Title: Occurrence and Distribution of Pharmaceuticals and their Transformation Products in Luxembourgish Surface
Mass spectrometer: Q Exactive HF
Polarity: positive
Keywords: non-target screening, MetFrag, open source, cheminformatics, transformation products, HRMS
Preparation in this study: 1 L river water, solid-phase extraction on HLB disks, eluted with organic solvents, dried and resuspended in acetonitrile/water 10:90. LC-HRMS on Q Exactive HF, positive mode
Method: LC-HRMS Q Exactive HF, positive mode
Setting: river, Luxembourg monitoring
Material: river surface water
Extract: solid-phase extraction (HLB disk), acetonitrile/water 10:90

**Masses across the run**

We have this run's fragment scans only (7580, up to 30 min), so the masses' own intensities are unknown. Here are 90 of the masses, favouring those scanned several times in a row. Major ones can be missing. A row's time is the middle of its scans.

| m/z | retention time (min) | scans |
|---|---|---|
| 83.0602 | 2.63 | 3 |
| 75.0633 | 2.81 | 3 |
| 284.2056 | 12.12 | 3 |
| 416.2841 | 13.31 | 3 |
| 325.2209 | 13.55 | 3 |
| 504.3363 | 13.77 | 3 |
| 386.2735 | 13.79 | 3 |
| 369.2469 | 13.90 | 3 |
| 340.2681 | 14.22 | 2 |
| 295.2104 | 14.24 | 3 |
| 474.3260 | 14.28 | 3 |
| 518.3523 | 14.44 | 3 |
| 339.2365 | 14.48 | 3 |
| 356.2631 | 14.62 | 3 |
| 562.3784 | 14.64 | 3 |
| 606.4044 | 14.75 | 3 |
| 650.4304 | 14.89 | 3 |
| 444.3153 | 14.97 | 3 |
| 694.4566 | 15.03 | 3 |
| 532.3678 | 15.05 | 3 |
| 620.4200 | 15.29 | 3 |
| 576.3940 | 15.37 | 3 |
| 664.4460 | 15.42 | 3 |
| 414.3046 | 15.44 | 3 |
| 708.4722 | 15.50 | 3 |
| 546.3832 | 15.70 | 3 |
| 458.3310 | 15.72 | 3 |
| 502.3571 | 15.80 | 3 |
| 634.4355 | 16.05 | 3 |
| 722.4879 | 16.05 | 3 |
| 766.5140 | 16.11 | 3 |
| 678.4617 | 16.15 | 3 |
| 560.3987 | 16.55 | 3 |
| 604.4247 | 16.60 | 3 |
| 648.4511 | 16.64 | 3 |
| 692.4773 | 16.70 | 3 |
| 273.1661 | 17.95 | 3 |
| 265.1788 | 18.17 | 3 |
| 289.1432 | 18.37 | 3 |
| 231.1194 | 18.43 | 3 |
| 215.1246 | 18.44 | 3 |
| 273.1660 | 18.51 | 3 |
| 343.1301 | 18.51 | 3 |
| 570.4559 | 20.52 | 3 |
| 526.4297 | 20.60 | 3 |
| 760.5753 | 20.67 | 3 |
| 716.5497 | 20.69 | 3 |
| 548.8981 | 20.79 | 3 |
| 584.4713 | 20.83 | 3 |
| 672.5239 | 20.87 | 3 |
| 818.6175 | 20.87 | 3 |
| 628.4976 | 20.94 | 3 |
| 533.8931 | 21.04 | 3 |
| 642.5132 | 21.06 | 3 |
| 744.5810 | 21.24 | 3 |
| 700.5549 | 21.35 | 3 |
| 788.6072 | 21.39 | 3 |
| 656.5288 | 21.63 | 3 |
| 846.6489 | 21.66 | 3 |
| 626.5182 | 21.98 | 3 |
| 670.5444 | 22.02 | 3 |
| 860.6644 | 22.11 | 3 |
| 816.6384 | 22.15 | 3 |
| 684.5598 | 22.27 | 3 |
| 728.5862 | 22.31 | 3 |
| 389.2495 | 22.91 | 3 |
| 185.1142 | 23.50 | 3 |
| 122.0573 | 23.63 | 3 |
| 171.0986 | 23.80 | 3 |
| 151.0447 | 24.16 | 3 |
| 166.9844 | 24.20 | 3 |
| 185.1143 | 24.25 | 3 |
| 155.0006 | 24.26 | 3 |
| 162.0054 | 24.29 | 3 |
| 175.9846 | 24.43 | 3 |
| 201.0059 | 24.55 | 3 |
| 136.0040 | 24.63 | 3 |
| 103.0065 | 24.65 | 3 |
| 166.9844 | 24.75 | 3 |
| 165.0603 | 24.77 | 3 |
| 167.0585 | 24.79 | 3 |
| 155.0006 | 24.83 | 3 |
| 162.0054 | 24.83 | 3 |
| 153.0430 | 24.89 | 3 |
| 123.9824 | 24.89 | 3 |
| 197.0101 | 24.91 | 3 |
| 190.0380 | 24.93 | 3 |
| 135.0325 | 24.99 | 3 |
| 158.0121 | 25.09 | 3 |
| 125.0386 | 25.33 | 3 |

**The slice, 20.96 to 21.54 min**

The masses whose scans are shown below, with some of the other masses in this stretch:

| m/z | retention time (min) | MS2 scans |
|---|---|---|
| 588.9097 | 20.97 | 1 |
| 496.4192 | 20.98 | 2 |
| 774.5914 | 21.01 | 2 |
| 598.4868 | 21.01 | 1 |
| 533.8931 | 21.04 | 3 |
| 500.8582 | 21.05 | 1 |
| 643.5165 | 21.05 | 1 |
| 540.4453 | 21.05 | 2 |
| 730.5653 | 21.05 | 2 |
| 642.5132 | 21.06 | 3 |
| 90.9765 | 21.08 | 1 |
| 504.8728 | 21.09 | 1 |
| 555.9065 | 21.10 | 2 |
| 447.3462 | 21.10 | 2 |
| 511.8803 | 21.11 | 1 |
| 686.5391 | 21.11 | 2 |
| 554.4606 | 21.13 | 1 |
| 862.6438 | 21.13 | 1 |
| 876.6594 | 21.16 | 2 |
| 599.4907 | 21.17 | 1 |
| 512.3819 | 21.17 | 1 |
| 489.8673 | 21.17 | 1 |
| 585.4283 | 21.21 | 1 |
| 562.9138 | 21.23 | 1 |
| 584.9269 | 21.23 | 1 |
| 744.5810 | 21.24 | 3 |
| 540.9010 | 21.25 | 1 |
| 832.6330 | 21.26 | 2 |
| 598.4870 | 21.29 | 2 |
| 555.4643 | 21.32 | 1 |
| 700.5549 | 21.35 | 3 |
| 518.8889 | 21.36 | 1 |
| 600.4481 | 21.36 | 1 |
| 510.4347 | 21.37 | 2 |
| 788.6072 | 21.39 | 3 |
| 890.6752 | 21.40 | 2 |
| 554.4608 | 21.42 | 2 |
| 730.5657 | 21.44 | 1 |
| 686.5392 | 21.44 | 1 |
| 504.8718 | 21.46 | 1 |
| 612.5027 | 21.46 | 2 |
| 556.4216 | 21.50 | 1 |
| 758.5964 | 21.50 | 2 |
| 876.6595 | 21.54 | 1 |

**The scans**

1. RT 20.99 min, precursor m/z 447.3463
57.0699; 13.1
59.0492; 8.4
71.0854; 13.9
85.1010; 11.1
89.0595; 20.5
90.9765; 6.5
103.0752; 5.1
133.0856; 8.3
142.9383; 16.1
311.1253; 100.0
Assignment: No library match. No formula scored well. Low-mass fragments fit 89.0595 C4H9O2+, 85.1010 C6H13+, 71.0854 C5H11+, 59.0492 C3H7O+, 57.0699 C4H9+. Often a marker: 89.0595 (polyethylene glycol unit); isomers are possible.

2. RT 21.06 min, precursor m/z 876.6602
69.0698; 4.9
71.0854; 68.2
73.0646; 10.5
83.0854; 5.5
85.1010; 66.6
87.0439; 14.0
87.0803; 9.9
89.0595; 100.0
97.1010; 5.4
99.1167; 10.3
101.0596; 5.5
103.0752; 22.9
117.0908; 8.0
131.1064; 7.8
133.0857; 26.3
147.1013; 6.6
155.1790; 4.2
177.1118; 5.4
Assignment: [M+NH4]+ of C44H90O15; a weak lead is CCCCCCCCCCCCCCCCOCCOCCOCCOCCOCCOCCOCCOCCOCCOCCOCCOCCOCCOCCO or something close to it. Class: Organooxygen compounds.
Peaks:
177.1118 C8H17O4+
155.1790 C11H23+
147.1013 C7H15O3+
133.0857 C6H13O3+
131.1064 C7H15O2+
117.0908 C6H13O2+
103.0752 C5H11O2+
101.0596 C5H9O2+
99.1167 C7H15+
97.1010 C7H13+
89.0595 C4H9O2+
87.0803 C5H11O+
87.0439 C4H7O2+
85.1010 C6H13+
83.0854 C6H11+
73.0646 C4H9O+
71.0854 C5H11+
69.0698 C5H9+

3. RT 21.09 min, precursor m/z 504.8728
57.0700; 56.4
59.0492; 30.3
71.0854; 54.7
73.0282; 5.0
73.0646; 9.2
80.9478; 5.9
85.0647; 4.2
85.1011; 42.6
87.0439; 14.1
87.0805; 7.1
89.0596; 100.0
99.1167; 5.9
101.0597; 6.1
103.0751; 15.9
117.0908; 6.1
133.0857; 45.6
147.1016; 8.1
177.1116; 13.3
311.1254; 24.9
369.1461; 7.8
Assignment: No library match. No formula scored well. Low-mass fragments fit 147.1016 C7H15O3+, 101.0597 C5H9O2+, 99.1167 C7H15+, 89.0596 C4H9O2+, 87.0805 C5H11O+, 87.0439 C4H7O2+, 85.1011 C6H13+, 71.0854 C5H11+, 59.0492 C3H7O+, 57.0700 C4H9+. Often a marker: 89.0596 (polyethylene glycol unit); isomers are possible.

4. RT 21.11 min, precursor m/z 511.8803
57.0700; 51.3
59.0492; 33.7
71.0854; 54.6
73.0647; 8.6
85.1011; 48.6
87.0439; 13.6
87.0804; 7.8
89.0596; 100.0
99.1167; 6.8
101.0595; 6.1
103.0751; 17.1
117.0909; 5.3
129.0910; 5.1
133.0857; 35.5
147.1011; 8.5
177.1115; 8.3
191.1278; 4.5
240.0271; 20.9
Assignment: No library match. No formula scored well. Low-mass fragments fit 129.0910 C7H13O2+, 117.0909 C6H13O2+, 99.1167 C7H15+, 89.0596 C4H9O2+, 87.0804 C5H11O+, 87.0439 C4H7O2+, 85.1011 C6H13+, 71.0854 C5H11+, 59.0492 C3H7O+, 57.0700 C4H9+. Often a marker: 89.0596 (polyethylene glycol unit); isomers are possible.

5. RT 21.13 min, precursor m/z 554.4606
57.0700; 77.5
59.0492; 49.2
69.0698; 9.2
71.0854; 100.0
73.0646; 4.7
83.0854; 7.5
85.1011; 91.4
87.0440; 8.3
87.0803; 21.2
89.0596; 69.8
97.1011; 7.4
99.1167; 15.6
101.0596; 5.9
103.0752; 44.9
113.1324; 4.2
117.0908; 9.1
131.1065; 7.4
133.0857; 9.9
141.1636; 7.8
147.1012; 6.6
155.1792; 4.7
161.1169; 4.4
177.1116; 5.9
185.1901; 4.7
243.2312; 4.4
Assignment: Ion C29H64NO8+, likely [M+NH4]+ of C29H60O8; structure open.
Possible structures for C29H60O8 [M+NH4]+ (probability):
CCCCCCCCCCCCOCC(C)OCC(C)OCC(C)OCCOCCOCCOCCO, p=24%
CCCCCCCCCCCCCOCC(C)OCC(C)OCCOCCOCCOCCOCCO, p=8%
CCCCCCCCCCCCCCOCC(C)OCCOCCOCCOCCOCCOCCO, p=6%
CCCCCCCCCCCCCCCOCCOCCOCCOCCOCCOCCOCCO, p=6%
CCCCCCCCCCCOCC(C)OCC(C)OCC(C)OCC(C)OCCOCCOCCO (in silico), p=4%
none of these, p=52%
Peaks:
243.2312 C15H31O2+
185.1901 C12H25O+
161.1169 C8H17O3+
155.1792 C11H23+
147.1012 C7H15O3+
141.1636 C10H21+
131.1065 C7H15O2+
117.0908 C6H13O2+
113.1324 C8H17+
103.0752 C5H11O2+
101.0596 C5H9O2+
99.1167 C7H15+
97.1011 C7H13+
87.0803 C5H11O+
87.0440 C4H7O2+
85.1011 C6H13+
83.0854 C6H11+
73.0646 C4H9O+
71.0854 C5H11+
69.0698 C5H9+
59.0492 C3H7O+
57.0700 C4H9+

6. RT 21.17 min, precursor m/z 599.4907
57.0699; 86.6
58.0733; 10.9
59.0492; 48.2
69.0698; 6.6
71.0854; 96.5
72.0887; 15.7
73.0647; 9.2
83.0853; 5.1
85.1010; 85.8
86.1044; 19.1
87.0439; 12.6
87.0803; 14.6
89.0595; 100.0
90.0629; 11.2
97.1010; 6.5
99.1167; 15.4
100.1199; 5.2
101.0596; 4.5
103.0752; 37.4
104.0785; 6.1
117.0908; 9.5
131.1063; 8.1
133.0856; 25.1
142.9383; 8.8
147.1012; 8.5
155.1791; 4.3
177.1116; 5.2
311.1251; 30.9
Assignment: Ion formula probably C31H68NO9+. What was isolated is the M+1 isotope of that ion.

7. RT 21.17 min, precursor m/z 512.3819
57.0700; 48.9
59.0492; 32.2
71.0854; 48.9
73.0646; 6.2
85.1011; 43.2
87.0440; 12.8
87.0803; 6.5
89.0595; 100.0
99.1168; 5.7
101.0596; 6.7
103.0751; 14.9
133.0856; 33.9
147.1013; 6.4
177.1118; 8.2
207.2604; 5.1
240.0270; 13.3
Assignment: Ion formula probably C25H54NO9+.
Peaks:
177.1118 C8H17O4+
147.1013 C7H15O3+
133.0856 C6H13O3+
103.0751 C5H11O2+
101.0596 C5H9O2+
99.1168 C7H15+
89.0595 C4H9O2+
87.0803 C5H11O+
87.0440 C4H7O2+
85.1011 C6H13+
73.0646 C4H9O+
71.0854 C5H11+
59.0492 C3H7O+
57.0700 C4H9+

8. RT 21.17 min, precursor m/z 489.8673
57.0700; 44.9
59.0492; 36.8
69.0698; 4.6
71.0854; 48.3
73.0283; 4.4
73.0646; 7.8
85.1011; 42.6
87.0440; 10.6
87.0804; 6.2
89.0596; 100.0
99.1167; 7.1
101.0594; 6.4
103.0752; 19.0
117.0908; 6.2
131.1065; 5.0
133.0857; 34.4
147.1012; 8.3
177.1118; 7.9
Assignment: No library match. No formula scored well. Low-mass fragments fit 99.1167 C7H15+, 89.0596 C4H9O2+, 87.0804 C5H11O+, 87.0440 C4H7O2+, 85.1011 C6H13+, 71.0854 C5H11+, 59.0492 C3H7O+, 57.0700 C4H9+. Often a marker: 89.0596 (polyethylene glycol unit); isomers are possible.

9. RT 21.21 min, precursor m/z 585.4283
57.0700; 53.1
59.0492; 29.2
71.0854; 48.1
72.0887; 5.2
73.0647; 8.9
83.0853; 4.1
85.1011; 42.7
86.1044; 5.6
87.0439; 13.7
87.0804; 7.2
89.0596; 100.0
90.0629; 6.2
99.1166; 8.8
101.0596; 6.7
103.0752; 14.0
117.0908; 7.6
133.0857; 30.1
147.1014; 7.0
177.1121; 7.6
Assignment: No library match. No formula scored well. Low-mass fragments fit 147.1014 C7H15O3+, 101.0596 C5H9O2+, 99.1166 C7H15+, 89.0596 C4H9O2+, 87.0804 C5H11O+, 87.0439 C4H7O2+, 85.1011 C6H13+, 71.0854 C5H11+, 59.0492 C3H7O+, 57.0700 C4H9+. Often a marker: 89.0596 (polyethylene glycol unit); isomers are possible.

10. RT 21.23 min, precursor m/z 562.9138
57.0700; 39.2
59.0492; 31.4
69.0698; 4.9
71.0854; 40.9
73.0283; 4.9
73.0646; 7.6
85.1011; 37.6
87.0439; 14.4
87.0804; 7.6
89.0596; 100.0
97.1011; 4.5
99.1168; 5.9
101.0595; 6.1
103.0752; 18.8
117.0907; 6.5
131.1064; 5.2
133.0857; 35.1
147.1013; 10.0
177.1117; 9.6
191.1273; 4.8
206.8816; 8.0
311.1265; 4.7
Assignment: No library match. No formula scored well. Low-mass fragments fit 99.1168 C7H15+, 89.0596 C4H9O2+, 87.0804 C5H11O+, 87.0439 C4H7O2+, 85.1011 C6H13+, 71.0854 C5H11+, 59.0492 C3H7O+, 57.0700 C4H9+. Often a marker: 89.0596 (polyethylene glycol unit); isomers are possible.

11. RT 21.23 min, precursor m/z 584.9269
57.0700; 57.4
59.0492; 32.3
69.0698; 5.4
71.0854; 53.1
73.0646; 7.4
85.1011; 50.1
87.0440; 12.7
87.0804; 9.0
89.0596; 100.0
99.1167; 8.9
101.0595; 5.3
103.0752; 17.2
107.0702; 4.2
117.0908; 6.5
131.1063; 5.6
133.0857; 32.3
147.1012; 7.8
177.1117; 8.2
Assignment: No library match. No formula scored well. Low-mass fragments fit 99.1167 C7H15+, 89.0596 C4H9O2+, 87.0440 C4H7O2+, 85.1011 C6H13+, 71.0854 C5H11+, 69.0698 C5H9+, 59.0492 C3H7O+, 57.0700 C4H9+. Often a marker: 89.0596 (polyethylene glycol unit); isomers are possible.

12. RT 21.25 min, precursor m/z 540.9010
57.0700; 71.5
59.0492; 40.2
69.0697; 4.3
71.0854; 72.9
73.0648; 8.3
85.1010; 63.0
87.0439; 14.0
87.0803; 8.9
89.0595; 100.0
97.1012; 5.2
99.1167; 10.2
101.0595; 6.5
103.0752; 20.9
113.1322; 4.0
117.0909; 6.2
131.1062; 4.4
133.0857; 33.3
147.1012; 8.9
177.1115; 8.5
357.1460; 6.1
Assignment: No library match. No formula scored well. Low-mass fragments fit 99.1167 C7H15+, 97.1012 C7H13+, 89.0595 C4H9O2+, 87.0439 C4H7O2+, 85.1010 C6H13+, 73.0648 C4H9O+, 71.0854 C5H11+, 59.0492 C3H7O+, 57.0700 C4H9+. Often a marker: 89.0595 (polyethylene glycol unit); isomers are possible.

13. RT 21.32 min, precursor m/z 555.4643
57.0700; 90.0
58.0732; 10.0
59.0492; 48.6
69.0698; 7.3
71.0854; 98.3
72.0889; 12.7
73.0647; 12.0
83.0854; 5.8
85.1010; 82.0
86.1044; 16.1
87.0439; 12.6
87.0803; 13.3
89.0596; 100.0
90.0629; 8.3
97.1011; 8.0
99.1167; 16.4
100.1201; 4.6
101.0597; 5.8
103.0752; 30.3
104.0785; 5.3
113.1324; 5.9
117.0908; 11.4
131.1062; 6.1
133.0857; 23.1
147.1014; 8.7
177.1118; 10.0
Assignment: Ion C29H64NO8+, likely [M+NH4]+ of C29H60O8; structure open. Class: Organooxygen compounds. What was isolated is the M+1 isotope of that ion.

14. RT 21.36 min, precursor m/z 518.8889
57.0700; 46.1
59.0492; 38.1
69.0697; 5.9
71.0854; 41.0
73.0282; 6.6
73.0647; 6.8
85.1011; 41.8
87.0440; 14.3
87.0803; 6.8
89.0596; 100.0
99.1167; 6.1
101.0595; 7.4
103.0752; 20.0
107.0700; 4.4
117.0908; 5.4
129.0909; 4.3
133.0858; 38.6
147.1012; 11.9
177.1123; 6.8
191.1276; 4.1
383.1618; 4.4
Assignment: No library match. No formula scored well. Low-mass fragments fit 99.1167 C7H15+, 89.0596 C4H9O2+, 87.0440 C4H7O2+, 85.1011 C6H13+, 73.0282 C3H5O2+, 71.0854 C5H11+, 69.0697 C5H9+, 59.0492 C3H7O+, 57.0700 C4H9+. Often a marker: 89.0596 (polyethylene glycol unit); isomers are possible.

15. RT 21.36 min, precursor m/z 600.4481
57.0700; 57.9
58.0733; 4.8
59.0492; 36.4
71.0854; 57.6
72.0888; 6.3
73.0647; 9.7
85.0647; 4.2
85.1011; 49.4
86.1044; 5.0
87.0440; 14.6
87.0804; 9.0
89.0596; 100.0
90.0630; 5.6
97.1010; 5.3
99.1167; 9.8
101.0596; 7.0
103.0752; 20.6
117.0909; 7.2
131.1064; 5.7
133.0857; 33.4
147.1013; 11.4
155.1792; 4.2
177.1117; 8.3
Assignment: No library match. Formula candidates: C33H62NO8+ 0.17. Low-mass fragments fit 117.0909 C6H13O2+, 101.0596 C5H9O2+, 99.1167 C7H15+, 97.1010 C7H13+, 89.0596 C4H9O2+, 87.0440 C4H7O2+, 85.1011 C6H13+, 71.0854 C5H11+, 59.0492 C3H7O+, 57.0700 C4H9+. Often a marker: 89.0596 (polyethylene glycol unit); isomers are possible.

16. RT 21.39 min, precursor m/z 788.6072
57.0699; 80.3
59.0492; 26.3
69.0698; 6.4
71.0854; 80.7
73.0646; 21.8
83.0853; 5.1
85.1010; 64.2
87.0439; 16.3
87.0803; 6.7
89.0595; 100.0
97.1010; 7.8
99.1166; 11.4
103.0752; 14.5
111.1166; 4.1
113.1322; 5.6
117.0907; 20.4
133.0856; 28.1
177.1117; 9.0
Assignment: Ion C40H86NO13+, likely [M+NH4]+ of C40H82O13; structure open.
Possible structures for C40H82O13 [M+NH4]+ (probability):
CCCCCCCCCCCCOCC(C)OCC(C)OCC(C)OCC(C)OCCOCCOCCOCCOCCOCCOCCOCCO (in silico), p=17%
CCCCCCCCCCCCCCCCOCCOCCOCCOCCOCCOCCOCCOCCOCCOCCOCCOCCO, p=3%
none of these, p=80%
Peaks:
177.1117 C8H17O4+
133.0856 C6H13O3+
117.0907 C6H13O2+
113.1322 C8H17+
111.1166 C8H15+
103.0752 C5H11O2+
99.1166 C7H15+
97.1010 C7H13+
89.0595 C4H9O2+
87.0803 C5H11O+
87.0439 C4H7O2+
85.1010 C6H13+
83.0853 C6H11+
73.0646 C4H9O+
71.0854 C5H11+
69.0698 C5H9+
59.0492 C3H7O+
57.0699 C4H9+

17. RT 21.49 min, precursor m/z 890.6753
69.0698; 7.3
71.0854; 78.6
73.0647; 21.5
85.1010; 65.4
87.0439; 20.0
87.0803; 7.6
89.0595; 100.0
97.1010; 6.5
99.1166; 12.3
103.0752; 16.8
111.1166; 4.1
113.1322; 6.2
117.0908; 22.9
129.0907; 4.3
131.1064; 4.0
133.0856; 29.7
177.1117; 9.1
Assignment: [M+NH4]+ of C45H92O15; a weak lead is CCCCCCCCCCCCCCCCCOCCOCCOCCOCCOCCOCCOCCOCCOCCOCCOCCOCCOCCOCCO or something close to it. Class: Organooxygen compounds.
Peaks:
177.1117 C8H17O4+
133.0856 C6H13O3+
131.1064 C7H15O2+
129.0907 C7H13O2+
117.0908 C6H13O2+
113.1322 C8H17+
111.1166 C8H15+
103.0752 C5H11O2+
99.1166 C7H15+
97.1010 C7H13+
89.0595 C4H9O2+
87.0803 C5H11O+
87.0439 C4H7O2+
85.1010 C6H13+
73.0647 C4H9O+
71.0854 C5H11+
69.0698 C5H9+

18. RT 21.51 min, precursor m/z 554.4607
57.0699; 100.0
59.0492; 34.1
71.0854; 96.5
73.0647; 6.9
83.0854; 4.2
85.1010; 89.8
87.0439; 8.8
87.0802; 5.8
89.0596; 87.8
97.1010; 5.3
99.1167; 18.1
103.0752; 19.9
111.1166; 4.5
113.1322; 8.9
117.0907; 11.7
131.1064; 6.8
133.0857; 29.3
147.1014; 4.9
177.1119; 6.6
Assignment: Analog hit: Polidocanol | CCCCCCCCCCCCOCCOCCOCCOCCOCCOCCOCCOCCOCCO | [M+NH4]+ | delta -46.0055 | -CH2O2. That gives C29H60O8 ([M+NH4]+). Treat the relationship as a lead only.
Peaks:
131.1064 C7H15O2+
117.0907 C6H13O2+
113.1322 C8H17+
111.1166 C8H15+
99.1167 C7H15+
97.1010 C7H13+
87.0802 C5H11O+
87.0439 C4H7O2+
85.1010 C6H13+
83.0854 C6H11+
73.0647 C4H9O+
71.0854 C5H11+
57.0699 C4H9+

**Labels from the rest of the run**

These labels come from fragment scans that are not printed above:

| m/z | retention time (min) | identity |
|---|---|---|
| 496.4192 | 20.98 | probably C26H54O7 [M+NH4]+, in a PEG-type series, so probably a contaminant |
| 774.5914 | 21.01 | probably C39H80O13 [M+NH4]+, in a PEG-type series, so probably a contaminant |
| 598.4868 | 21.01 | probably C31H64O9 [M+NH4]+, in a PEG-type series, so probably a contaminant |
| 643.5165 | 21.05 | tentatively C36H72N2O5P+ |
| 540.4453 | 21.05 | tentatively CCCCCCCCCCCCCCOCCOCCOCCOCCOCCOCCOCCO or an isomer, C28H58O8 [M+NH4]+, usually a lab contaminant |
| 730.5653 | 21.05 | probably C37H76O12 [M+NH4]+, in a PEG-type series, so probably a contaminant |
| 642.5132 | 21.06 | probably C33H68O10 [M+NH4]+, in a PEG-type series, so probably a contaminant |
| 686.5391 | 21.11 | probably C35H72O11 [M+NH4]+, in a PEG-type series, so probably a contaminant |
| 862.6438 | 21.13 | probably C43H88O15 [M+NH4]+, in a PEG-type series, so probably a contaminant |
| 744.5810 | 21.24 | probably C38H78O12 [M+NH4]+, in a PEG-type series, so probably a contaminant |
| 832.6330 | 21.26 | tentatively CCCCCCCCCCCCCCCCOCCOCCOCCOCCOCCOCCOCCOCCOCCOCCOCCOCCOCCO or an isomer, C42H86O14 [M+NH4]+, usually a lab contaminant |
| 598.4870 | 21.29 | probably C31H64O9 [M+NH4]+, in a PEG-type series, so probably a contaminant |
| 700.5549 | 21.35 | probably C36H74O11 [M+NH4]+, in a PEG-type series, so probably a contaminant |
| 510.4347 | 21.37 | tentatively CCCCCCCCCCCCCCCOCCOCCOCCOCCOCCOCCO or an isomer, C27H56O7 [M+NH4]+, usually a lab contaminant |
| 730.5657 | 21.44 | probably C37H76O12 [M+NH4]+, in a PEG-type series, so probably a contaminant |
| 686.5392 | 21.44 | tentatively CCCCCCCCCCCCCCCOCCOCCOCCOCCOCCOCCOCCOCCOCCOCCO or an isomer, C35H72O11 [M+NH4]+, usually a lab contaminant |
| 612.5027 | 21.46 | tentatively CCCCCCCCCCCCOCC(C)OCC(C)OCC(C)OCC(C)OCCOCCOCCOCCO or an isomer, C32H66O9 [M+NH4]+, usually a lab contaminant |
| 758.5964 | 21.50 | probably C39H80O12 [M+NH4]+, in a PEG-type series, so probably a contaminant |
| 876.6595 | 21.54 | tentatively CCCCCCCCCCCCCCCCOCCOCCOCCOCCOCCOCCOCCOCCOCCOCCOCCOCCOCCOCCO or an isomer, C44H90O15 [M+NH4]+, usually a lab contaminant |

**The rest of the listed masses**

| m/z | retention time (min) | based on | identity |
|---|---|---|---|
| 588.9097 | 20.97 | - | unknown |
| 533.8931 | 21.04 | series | probably a PEG-type polymer or detergent, in a series 44.026 Da apart in neutral mass |
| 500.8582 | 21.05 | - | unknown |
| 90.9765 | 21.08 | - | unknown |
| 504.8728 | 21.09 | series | probably a PEG-type polymer or detergent, in a series 44.026 Da apart in neutral mass |
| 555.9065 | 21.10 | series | probably a PEG-type polymer or detergent, in a series 44.026 Da apart in neutral mass |
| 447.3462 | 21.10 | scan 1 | unknown |
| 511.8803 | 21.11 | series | probably a PEG-type polymer or detergent, in a series 44.026 Da apart in neutral mass |
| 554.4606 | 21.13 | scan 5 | probably C29H60O8 [M+NH4]+, in a PEG-type series, so probably a contaminant |
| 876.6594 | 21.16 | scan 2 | tentatively CCCCCCCCCCCCCCCCOCCOCCOCCOCCOCCOCCOCCOCCOCCOCCOCCOCCOCCOCCO or an isomer, C44H90O15 [M+NH4]+, usually a lab contaminant |
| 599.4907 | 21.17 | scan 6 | perhaps an isotope peak of C31H68NO9+ |
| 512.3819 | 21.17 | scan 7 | tentatively C25H54NO9+ |
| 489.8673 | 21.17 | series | probably a PEG-type polymer or detergent, in a series 44.026 Da apart in neutral mass |
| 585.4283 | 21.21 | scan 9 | unknown |
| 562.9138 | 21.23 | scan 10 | unknown |
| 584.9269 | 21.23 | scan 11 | unknown |
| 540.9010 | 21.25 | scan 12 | unknown |
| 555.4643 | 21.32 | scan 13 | perhaps an isotope peak of C29H64NO8+ |
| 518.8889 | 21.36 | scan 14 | unknown |
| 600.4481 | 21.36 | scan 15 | unknown |
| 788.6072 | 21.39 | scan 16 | probably C40H82O13 [M+NH4]+, in a PEG-type series, so probably a contaminant |
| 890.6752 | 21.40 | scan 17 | tentatively CCCCCCCCCCCCCCCCCOCCOCCOCCOCCOCCOCCOCCOCCOCCOCCOCCOCCOCCOCCO or an isomer, C45H92O15 [M+NH4]+, usually a lab contaminant |
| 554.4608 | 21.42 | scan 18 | probably C29H60O8 [M+NH4]+, in a PEG-type series, so probably a contaminant |
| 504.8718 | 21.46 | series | probably a PEG-type polymer or detergent, in a series 44.026 Da apart in neutral mass |
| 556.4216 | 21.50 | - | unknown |